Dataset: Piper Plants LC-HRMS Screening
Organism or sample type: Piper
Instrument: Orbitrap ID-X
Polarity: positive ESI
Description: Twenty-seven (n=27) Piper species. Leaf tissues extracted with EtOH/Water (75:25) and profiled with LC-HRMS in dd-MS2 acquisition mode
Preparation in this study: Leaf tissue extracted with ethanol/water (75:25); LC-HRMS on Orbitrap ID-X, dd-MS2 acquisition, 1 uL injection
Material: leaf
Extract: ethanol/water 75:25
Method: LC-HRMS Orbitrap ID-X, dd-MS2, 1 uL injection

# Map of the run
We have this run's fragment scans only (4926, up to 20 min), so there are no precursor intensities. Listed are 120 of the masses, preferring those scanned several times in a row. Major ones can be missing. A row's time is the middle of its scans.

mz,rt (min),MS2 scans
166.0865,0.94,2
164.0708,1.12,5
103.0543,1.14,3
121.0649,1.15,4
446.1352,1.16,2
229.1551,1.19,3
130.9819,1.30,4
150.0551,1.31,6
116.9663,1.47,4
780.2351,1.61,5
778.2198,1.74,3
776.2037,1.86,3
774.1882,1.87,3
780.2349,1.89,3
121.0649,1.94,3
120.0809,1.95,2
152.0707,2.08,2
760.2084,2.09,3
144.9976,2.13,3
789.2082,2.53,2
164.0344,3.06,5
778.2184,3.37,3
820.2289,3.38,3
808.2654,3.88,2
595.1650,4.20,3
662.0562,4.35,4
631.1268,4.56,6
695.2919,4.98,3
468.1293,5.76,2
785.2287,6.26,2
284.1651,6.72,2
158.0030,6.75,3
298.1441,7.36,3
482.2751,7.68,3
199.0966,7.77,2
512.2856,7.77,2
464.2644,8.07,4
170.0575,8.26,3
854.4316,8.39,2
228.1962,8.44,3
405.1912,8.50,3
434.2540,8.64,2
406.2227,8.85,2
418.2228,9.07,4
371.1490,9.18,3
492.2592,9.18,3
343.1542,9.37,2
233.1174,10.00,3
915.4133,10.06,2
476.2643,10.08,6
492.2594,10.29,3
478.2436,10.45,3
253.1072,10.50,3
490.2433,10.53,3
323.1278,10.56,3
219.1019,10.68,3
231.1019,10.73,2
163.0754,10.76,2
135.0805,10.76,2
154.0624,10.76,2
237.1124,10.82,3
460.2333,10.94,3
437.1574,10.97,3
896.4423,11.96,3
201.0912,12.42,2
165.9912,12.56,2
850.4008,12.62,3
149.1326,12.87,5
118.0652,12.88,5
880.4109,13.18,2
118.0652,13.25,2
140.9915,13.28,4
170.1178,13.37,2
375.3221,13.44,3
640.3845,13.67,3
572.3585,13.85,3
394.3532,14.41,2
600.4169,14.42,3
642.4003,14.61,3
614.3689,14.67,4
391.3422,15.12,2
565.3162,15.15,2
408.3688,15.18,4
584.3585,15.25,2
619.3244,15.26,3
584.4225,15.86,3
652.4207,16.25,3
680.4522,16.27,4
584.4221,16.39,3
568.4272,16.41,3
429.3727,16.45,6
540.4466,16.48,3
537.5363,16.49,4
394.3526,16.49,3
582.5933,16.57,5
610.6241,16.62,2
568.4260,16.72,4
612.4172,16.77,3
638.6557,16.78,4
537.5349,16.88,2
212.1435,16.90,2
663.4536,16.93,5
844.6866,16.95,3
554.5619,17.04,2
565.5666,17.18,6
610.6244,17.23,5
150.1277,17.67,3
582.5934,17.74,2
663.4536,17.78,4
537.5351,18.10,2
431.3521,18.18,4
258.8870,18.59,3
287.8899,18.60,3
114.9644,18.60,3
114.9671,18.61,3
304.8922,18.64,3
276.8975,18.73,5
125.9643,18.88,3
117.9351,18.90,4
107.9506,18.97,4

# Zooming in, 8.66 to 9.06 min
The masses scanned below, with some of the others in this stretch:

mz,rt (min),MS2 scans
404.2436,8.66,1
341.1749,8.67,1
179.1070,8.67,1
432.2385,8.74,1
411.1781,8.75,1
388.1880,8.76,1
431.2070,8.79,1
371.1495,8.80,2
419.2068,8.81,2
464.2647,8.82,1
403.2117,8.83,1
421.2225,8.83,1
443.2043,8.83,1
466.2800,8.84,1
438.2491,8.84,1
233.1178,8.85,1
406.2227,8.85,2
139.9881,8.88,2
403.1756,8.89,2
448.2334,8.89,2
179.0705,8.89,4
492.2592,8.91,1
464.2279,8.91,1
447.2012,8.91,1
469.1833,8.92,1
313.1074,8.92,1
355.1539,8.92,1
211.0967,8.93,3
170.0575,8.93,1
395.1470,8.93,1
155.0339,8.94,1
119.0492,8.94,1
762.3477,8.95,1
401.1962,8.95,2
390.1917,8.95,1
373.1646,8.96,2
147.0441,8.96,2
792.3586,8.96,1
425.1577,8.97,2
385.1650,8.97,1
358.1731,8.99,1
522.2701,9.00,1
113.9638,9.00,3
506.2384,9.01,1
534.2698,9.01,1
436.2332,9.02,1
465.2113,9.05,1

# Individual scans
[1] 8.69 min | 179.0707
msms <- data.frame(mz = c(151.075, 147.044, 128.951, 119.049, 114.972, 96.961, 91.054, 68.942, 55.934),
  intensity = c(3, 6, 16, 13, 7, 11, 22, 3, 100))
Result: Best ion formula, uncertain: C10H11O3+. Another ion of the same compound would help confirm this. Much of the strong signal is not assigned to this ion.

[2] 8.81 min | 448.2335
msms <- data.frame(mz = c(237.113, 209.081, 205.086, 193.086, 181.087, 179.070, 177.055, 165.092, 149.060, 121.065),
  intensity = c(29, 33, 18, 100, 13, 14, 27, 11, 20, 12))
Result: [M+NH4]+ of C24H30O7; a weak lead is C=CCc1cc(OC)c(OC(C)C(OC(C)=O)c2ccc(OC)c(OC)c2)c(OC)c1 or something close to it.
Candidates for C24H30O7 [M+NH4]+, with the chance of each: C=CCc1cc(OC)c(OC(C)C(OC(C)=O)c2ccc(OC)c(OC)c2)c(OC)c1 (0.19) | C=CCc1ccc(OC)c(OC(C)C(OC(C)=O)c2ccc(OC)c(OC)c2)c1OC (0.07) | C=CCc1cc(OC)c(OC(C)C(OC)c2ccc(OC(C)=O)c(OC)c2)c(OC)c1 (0.03) | something else (0.71)
Peaks: 121.065 C8H9O+ | 149.060 C9H9O2+ | 177.055 C10H9O3+ | 179.070 C10H11O3+ | 193.086 C11H13O3+ | 205.086 C12H13O3+ | 209.081 C11H13O4+

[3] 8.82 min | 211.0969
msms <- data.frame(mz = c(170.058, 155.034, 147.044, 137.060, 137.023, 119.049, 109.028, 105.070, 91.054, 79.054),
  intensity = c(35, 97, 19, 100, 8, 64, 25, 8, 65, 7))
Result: Ion formula C11H15O4+; adduct and structure open.
Peaks: 79.054 C6H7+ | 91.054 C7H7+ | 105.070 C8H9+ | 109.028 C6H5O2+ | 119.049 C8H7O+ (loss of C3H8O3) | 137.023 C7H5O3+ (loss of C4H10O) | 137.060 C8H9O2+ (loss of C3H6O2) | 147.044 C9H7O2+ | 155.034 C7H7O4+ (loss of C4H8) | 170.058 C8H10O4+•

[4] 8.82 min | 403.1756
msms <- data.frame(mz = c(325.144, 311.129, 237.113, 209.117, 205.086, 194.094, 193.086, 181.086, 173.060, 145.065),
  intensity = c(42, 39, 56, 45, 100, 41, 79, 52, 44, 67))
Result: Ion C22H27O7+, likely [M+H]+ of C22H26O7; structure open.
Peaks: 145.065 C10H9O+ | 173.060 C11H9O2+ | 181.086 C10H13O3+ | 193.086 C11H13O3+ | 194.094 C11H14O3+• | 205.086 C12H13O3+ | 209.117 C12H17O3+ | 237.113 C13H17O4+

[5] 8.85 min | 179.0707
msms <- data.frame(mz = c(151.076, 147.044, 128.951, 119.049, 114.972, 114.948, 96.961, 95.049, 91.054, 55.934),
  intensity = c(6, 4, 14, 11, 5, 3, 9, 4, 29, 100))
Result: Ion formula C10H11O3+; adduct and structure open. This scan alone may not settle the call. Much of the strong signal is not assigned to this ion.

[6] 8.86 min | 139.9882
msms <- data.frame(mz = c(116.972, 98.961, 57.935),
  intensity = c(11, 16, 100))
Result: Reads as inorganic or metal-containing ion.

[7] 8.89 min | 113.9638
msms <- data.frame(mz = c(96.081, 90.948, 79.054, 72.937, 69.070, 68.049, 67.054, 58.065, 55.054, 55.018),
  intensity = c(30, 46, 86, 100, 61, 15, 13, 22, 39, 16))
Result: Unassigned.

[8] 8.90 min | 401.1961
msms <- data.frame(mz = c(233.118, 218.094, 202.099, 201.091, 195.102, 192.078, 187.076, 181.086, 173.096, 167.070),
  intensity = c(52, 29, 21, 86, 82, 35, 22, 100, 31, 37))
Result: Ion formula C23H29O6+; adduct and structure open.
Peaks: 167.070 C9H11O3+ | 173.096 C12H13O+ | 181.086 C10H13O3+ | 187.076 C12H11O2+ | 192.078 C11H12O3+• | 195.102 C11H15O3+ | 201.091 C13H13O2+ | 202.099 C13H14O2+• | 218.094 C13H14O3+• | 233.118 C14H17O3+

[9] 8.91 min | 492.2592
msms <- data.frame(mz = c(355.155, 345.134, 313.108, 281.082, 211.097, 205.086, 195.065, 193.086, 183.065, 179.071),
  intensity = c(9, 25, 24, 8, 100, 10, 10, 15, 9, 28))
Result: Ion C26H38NO8+, likely [M+NH4]+ of C26H34O8; structure open.
Peaks: 179.071 C10H11O3+ | 183.065 C9H11O4+ | 193.086 C11H13O3+ | 195.065 C10H11O4+ | 205.086 C12H13O3+ | 211.097 C11H15O4+ | 345.134 C19H21O6+

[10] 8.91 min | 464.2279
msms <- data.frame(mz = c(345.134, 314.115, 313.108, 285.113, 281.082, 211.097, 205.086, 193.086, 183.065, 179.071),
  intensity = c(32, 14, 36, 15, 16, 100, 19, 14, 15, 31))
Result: Ion C24H34NO8+, likely [M+NH4]+ of C24H30O8; structure open.
Peaks: 179.071 C10H11O3+ | 183.065 C9H11O4+ | 193.086 C11H13O3+ | 205.086 C12H13O3+ | 211.097 C11H15O4+ | 314.115 C18H18O5+• | 345.134 C19H21O6+

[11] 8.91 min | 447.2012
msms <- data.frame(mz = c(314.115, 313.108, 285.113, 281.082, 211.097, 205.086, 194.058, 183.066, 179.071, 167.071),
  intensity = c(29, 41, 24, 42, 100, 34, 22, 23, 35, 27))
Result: Comes out with scan 10, and the two masses fit one molecule, C24H30O8, as [M+NH4]+ there and [M+H]+ here. So this ion is probably C24H31O8+.
Peaks: 167.071 C9H11O3+ | 179.071 C10H11O3+ | 183.066 C9H11O4+ | 194.058 C10H10O4+• | 205.086 C12H13O3+ | 211.097 C11H15O4+ | 313.108 C18H17O5+ | 314.115 C18H18O5+•

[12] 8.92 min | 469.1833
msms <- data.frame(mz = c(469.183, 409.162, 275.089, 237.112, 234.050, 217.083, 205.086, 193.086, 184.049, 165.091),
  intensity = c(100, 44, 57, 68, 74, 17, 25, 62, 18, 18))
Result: Elutes with scan 10, and together they fit one molecule, C24H30O8, as [M+NH4]+ there and [M+Na]+ here. So this ion is probably C24H30NaO8+.
Peaks: 165.091 C10H13O2+ | 184.049 C10H9NaO2+• | 193.086 C11H13O3+ | 205.086 C12H13O3+ | 217.083 C11H14NaO3+ | 234.050 C10H11NaO5+• | 237.112 C13H17O4+ | 275.089 C13H16NaO5+ | 409.162 C22H26NaO6+ (loss of C2H4O2) | 469.183 C24H30NaO8+ precursor

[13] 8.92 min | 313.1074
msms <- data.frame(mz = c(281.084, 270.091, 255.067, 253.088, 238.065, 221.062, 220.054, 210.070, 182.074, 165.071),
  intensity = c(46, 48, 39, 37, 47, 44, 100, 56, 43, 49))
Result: Ion C18H17O5+, likely [M+H]+ of C18H16O5; structure open.

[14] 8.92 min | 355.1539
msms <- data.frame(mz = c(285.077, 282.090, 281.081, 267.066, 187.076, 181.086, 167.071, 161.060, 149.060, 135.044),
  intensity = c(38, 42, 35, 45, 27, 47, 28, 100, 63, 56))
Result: Ion C21H23O5+, likely [M+H]+ of C21H22O5; structure open.
Candidates, with the chance of each: isofutoquinol A, C=CCC12C(=O)C=C(OC)C3(OC)C1C3(C)C2c1ccc2c(c1)OCO2 as [M+H]+ (0.08) | armenin-B, C=CCC12CC(OC)C(=O)C(OC)=C1OC(c1ccc3c(c1)OCO3)C2C as [M+H-H2O]+ (0.04) | something else (0.88)
Peaks: 135.044 C8H7O2+ | 149.060 C9H9O2+ | 161.060 C10H9O2+ | 167.071 C9H11O3+ | 181.086 C10H13O3+ | 187.076 C12H11O2+ | 267.066 C16H11O4+ (loss of C5H12O) | 281.081 C17H13O4+ (loss of C4H10O) | 285.077 C16H13O5+ (loss of C5H10)

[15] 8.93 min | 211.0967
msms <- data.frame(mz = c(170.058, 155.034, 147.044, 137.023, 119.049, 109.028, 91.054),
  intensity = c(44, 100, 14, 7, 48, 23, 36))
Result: Ion formula C11H15O4+; adduct and structure open.
Peaks: 91.054 C7H7+ | 109.028 C6H5O2+ | 119.049 C8H7O+ (loss of C3H8O3) | 137.023 C7H5O3+ (loss of C4H10O) | 147.044 C9H7O2+ | 155.034 C7H7O4+ (loss of C4H8) | 170.058 C8H10O4+•

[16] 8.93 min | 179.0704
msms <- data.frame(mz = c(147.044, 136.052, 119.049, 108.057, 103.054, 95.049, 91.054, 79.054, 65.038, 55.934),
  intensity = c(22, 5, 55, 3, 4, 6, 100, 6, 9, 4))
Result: Ion formula C10H11O3+; adduct and structure open.
Peaks: 65.038 C5H5+ | 79.054 C6H7+ | 91.054 C7H7+ (loss of C3H4O3) | 95.049 C6H7O+ (loss of C4H4O2) | 103.054 C8H7+ (loss of C2H4O3) | 119.049 C8H7O+ (loss of C2H4O2) | 147.044 C9H7O2+ (loss of CH4O)

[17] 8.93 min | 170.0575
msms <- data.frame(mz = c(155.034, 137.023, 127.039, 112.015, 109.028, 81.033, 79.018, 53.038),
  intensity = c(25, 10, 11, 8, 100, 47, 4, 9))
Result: Ranked ion formulas (unconfirmed): C4H13NO4P+, score 0.61. If C4H13NO4P+: assigned ions: 112.015 CH7NO3P+, 53.038 C4H5+.

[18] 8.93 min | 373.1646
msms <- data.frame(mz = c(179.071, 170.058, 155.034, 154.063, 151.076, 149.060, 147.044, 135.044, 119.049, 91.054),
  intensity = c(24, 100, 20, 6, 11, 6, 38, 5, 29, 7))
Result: Ion C21H25O6+, likely [M+H]+ of C21H24O6; structure open.
Peaks: 91.054 C7H7+ | 119.049 C8H7O+ | 135.044 C8H7O2+ | 147.044 C9H7O2+ | 149.060 C9H9O2+ | 151.076 C9H11O2+ | 155.034 C7H7O4+ | 170.058 C8H10O4+• | 179.071 C10H11O3+

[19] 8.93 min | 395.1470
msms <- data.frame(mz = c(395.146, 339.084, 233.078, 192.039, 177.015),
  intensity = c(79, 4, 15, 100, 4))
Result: Best ion formula, uncertain: C21H24NaO6+.
Candidates for C21H24O6 [M+Na]+, with the chance of each: Fargesone A, C=CCC1C(=O)C=C(OC)C2(OC)C(C)C(c3ccc4c(c3)OCO4)OC12 (0.12) | something else (0.88)
Peaks: 177.015 C7H6NaO4+ | 192.039 C8H9NaO4+• | 233.078 C11H14NaO4+ | 339.084 C17H16NaO6+ (loss of C4H8) | 395.146 C21H24NaO6+ precursor

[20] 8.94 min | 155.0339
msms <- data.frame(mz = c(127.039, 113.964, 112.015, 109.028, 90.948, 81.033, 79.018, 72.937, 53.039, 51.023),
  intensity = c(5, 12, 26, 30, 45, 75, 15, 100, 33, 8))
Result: Ion C7H7O4+, likely [M+H]+ of C7H6O4; structure open.
Peaks: 51.023 C4H3+ | 53.039 C4H5+ | 79.018 C5H3O+ (loss of C2H4O3) | 81.033 C5H5O+ (loss of C2H2O3) | 109.028 C6H5O2+ (loss of CH2O2) | 112.015 C5H4O3+• | 127.039 C6H7O3+ (loss of CO)

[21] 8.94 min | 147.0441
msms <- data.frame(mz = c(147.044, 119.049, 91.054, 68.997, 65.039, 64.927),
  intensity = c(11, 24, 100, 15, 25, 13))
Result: Ion formula C9H7O2+; adduct and structure open.
Peaks: 65.039 C5H5+ (loss of C4H2O2) | 68.997 C3HO2+ (loss of C6H6) | 91.054 C7H7+ (loss of C2O2) | 119.049 C8H7O+ (loss of CO) | 147.044 C9H7O2+ precursor

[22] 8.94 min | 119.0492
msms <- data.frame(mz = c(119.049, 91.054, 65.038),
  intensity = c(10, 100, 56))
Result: Ion formula C8H7O+; adduct and structure open.
Peaks: 65.038 C5H5+ (loss of C3H2O) | 91.054 C7H7+ (loss of CO) | 119.049 C8H7O+ precursor

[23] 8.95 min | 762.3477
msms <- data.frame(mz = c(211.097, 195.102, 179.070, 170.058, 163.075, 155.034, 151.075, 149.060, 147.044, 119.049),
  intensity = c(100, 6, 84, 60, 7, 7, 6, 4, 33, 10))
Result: Low-mass fragments fit 155.034 C7H7O4+, 151.075 C9H11O2+.

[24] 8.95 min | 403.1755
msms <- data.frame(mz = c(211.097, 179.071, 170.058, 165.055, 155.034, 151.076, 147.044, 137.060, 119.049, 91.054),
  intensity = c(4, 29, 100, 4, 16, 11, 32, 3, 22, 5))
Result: Ion C22H27O7+, likely [M+H]+ of C22H26O7; structure open.
Peaks: 91.054 C7H7+ | 119.049 C8H7O+ | 147.044 C9H7O2+ | 151.076 C9H11O2+ | 155.034 C7H7O4+ | 170.058 C8H10O4+• | 179.071 C10H11O3+

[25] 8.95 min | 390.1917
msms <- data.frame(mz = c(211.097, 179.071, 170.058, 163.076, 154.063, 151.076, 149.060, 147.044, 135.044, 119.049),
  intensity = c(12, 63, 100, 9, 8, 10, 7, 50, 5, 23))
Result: Best ion formula, uncertain: C21H28NO6+.
Peaks: 119.049 C8H7O+ | 135.044 C8H7O2+ | 147.044 C9H7O2+ | 149.060 C9H9O2+ | 151.076 C9H11O2+ | 163.076 C10H11O2+ | 170.058 C8H10O4+• | 179.071 C10H11O3+ | 211.097 C11H15O4+

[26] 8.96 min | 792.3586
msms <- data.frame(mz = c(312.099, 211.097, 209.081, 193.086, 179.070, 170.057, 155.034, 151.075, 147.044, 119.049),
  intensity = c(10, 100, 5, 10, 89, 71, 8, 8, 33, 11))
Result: Low-mass fragments fit 155.034 C7H7O4+, 151.075 C9H11O2+.

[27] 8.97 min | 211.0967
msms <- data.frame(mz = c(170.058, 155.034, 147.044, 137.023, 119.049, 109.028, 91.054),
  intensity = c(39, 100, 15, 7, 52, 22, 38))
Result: Ion formula C11H15O4+; adduct and structure open.
Peaks: 91.054 C7H7+ | 109.028 C6H5O2+ | 119.049 C8H7O+ (loss of C3H8O3) | 137.023 C7H5O3+ (loss of C4H10O) | 147.044 C9H7O2+ | 155.034 C7H7O4+ (loss of C4H8) | 170.058 C8H10O4+•

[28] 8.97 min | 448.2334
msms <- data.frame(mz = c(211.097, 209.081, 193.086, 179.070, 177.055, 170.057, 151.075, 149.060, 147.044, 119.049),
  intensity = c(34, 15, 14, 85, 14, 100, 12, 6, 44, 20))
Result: Ion C24H34NO7+, likely [M+NH4]+ of C24H30O7; structure open.
Peaks: 119.049 C8H7O+ | 147.044 C9H7O2+ | 149.060 C9H9O2+ | 151.075 C9H11O2+ | 170.057 C8H10O4+• | 177.055 C10H9O3+ | 179.070 C10H11O3+ | 193.086 C11H13O3+ | 209.081 C11H13O4+ | 211.097 C11H15O4+

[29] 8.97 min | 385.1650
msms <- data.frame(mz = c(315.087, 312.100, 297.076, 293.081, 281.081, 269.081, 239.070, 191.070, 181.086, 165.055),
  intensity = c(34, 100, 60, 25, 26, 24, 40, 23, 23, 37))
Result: Best ion formula, uncertain: C22H25O6+.
Peaks: 165.055 C9H9O3+ | 181.086 C10H13O3+ | 191.070 C11H11O3+ | 239.070 C15H11O3+ | 269.081 C16H13O4+ | 281.081 C17H13O4+ | 297.076 C17H13O5+ (loss of C5H12O) | 312.100 C18H16O5+• | 315.087 C17H15O6+ (loss of C5H10)

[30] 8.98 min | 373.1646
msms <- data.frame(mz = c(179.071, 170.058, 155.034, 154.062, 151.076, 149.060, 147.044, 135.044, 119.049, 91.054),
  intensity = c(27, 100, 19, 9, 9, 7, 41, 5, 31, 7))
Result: Ion formula C21H25O6+; adduct and structure open.
Peaks: 91.054 C7H7+ | 119.049 C8H7O+ | 135.044 C8H7O2+ | 147.044 C9H7O2+ | 149.060 C9H9O2+ | 151.076 C9H11O2+ | 155.034 C7H7O4+ | 170.058 C8H10O4+• | 179.071 C10H11O3+

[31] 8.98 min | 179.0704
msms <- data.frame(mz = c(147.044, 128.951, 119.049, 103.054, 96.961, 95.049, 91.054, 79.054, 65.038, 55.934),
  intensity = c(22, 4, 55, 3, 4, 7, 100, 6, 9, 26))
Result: Ion formula C10H11O3+; adduct and structure open.
Peaks: 65.038 C5H5+ | 79.054 C6H7+ | 91.054 C7H7+ (loss of C3H4O3) | 95.049 C6H7O+ (loss of C4H4O2) | 119.049 C8H7O+ (loss of C2H4O2) | 147.044 C9H7O2+ (loss of CH4O)

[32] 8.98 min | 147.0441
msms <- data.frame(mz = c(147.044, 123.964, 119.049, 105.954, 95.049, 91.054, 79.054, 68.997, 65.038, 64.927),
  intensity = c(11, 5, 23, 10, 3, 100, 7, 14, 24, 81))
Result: Ion formula C9H7O2+; adduct and structure open.
Peaks: 65.038 C5H5+ (loss of C4H2O2) | 68.997 C3HO2+ (loss of C6H6) | 91.054 C7H7+ (loss of C2O2) | 119.049 C8H7O+ (loss of CO) | 147.044 C9H7O2+ precursor

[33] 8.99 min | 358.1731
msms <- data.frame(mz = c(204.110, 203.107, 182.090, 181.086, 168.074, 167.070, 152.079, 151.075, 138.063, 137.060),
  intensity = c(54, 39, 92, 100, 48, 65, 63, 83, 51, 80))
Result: Best ion formula, uncertain: C21H25O5+. What was isolated is the M+1 isotope of that ion.

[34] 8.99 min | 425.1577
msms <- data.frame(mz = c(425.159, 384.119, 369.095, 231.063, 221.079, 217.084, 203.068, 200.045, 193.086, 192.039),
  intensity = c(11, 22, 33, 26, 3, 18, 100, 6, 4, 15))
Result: Comes out with scan 4, and together they fit one molecule, C22H26O7, as [M+H]+ there and [M+Na]+ here. That would make the ion C22H26NaO7+.
Candidates for C22H26O7 [M+Na]+, with the chance of each: C=CCC12CC(OC)C(=O)C(OC)=C1OC(c1cc(OC)c3c(c1)OCO3)C2C (0.11) | something else (0.89)
Peaks: 192.039 C8H9NaO4+• | 193.086 C11H13O3+ | 203.068 C10H12NaO3+ | 217.084 C11H14NaO3+ | 231.063 C11H12NaO4+ | 369.095 C18H18NaO7+ (loss of C4H8) | 425.159 C22H26NaO7+ precursor

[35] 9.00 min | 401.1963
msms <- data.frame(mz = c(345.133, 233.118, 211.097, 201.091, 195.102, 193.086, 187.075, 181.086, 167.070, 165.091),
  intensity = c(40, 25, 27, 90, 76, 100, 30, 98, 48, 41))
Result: Ion formula C23H29O6+; adduct and structure open.
Peaks: 165.091 C10H13O2+ | 167.070 C9H11O3+ | 181.086 C10H13O3+ | 187.075 C12H11O2+ | 193.086 C11H13O3+ | 195.102 C11H15O3+ | 201.091 C13H13O2+ | 211.097 C11H15O4+ | 233.118 C14H17O3+ | 345.133 C19H21O6+ (loss of C4H8)

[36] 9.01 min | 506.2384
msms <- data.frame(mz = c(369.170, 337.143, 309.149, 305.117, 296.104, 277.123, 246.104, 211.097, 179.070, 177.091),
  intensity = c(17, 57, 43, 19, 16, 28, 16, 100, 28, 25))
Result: Best ion formula, uncertain: C26H36NO9+.
Peaks: 177.091 C11H13O2+ | 179.070 C10H11O3+ | 211.097 C11H15O4+ | 246.104 C18H14O+• | 277.123 C19H17O2+ | 296.104 C18H16O4+• | 309.149 C20H21O3+ | 369.170 C22H25O5+

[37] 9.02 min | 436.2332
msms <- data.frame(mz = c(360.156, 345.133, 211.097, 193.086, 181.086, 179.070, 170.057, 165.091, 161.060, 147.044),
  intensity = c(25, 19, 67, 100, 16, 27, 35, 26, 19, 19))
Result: Ion C23H34NO7+, likely [M+NH4]+ of C23H30O7; structure open.
Peaks: 147.044 C9H7O2+ | 161.060 C10H9O2+ | 165.091 C10H13O2+ | 170.057 C8H10O4+• | 179.070 C10H11O3+ | 181.086 C10H13O3+ | 193.086 C11H13O3+ | 211.097 C11H15O4+ | 360.156 C20H24O6+•

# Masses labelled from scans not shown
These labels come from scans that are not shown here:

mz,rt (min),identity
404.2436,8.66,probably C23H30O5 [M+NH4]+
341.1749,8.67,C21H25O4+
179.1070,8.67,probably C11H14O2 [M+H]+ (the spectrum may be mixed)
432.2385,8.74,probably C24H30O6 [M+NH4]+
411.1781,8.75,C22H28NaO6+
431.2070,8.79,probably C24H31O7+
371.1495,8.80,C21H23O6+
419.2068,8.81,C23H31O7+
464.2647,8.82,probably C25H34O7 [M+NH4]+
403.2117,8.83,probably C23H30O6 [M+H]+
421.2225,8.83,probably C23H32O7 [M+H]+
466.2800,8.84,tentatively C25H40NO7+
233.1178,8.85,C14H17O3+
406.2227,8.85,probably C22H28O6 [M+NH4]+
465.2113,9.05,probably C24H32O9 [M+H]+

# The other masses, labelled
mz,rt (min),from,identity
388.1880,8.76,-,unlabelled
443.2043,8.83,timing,probably [M+Na]+ of the molecule that gives 421.2225 (C23H32O7)
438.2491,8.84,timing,probably [M+NH4]+ of the molecule that gives 421.2225 (C23H32O7)
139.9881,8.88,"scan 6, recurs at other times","probably an inorganic or metal-containing ion (perhaps background, or a peak's tail)"
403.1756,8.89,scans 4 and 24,probably C22H26O7 [M+H]+
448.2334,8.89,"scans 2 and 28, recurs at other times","tentatively C=CCc1cc(OC)c(OC(C)C(OC(C)=O)c2ccc(OC)c(OC)c2)c(OC)c1 or an isomer, C24H30O7 [M+NH4]+ (perhaps background, or a peak's tail)"
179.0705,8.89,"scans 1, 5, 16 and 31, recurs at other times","tentatively C10H11O3+ (the spectrum may be mixed) (perhaps background, or a peak's tail)"
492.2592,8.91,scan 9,probably C26H34O8 [M+NH4]+
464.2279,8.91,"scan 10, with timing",probably [M+NH4]+ of the molecule that gives 447.2012 (C24H30O8)
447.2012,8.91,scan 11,probably C24H30O8 [M+H]+
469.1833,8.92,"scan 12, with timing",probably [M+Na]+ of the molecule that gives 447.2012 (C24H30O8)
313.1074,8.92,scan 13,probably C18H16O5 [M+H]+
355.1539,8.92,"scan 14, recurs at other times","probably C21H22O5 [M+H]+ (perhaps background, or a peak's tail)"
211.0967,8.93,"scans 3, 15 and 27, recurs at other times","C11H15O4+ (perhaps background, or a peak's tail)"
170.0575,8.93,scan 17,unlabelled
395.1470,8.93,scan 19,tentatively C21H24NaO6+
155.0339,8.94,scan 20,probably C7H6O4 [M+H]+
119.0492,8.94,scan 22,C8H7O+
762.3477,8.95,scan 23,unlabelled
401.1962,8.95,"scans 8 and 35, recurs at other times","C23H29O6+ (perhaps background, or a peak's tail)"
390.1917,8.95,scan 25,tentatively C21H28NO6+
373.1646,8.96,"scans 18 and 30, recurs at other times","probably C21H24O6 [M+H]+ (perhaps background, or a peak's tail)"
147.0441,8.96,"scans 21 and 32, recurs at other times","C9H7O2+ (perhaps background, or a peak's tail)"
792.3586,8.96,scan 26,unlabelled
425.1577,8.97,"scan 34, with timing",probably [M+Na]+ of the molecule that gives 403.1756 (C22H26O7)
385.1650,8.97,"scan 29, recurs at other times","tentatively C22H25O6+ (perhaps background, or a peak's tail)"
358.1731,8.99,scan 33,perhaps an isotope peak of C21H25O5+
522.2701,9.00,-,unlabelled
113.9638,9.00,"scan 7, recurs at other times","unlabelled (perhaps background, or a peak's tail)"
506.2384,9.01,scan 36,tentatively C26H36NO9+
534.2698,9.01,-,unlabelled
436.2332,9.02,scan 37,probably C23H30O7 [M+NH4]+

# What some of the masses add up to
- At 8.83 min, 3 masses probably come from one molecule, C23H32O7: 421.2225 [M+H]+, 443.2043 [M+Na]+ and 438.2491 [M+NH4]+.
- At 8.89 min, 2 masses probably come from one molecule, C22H26O7: 403.1756 [M+H]+ and 425.1577 [M+Na]+.
- At 8.91 min, 3 masses probably come from one molecule, C24H30O8: 447.2012 [M+H]+, 469.1833 [M+Na]+ and 464.2279 [M+NH4]+.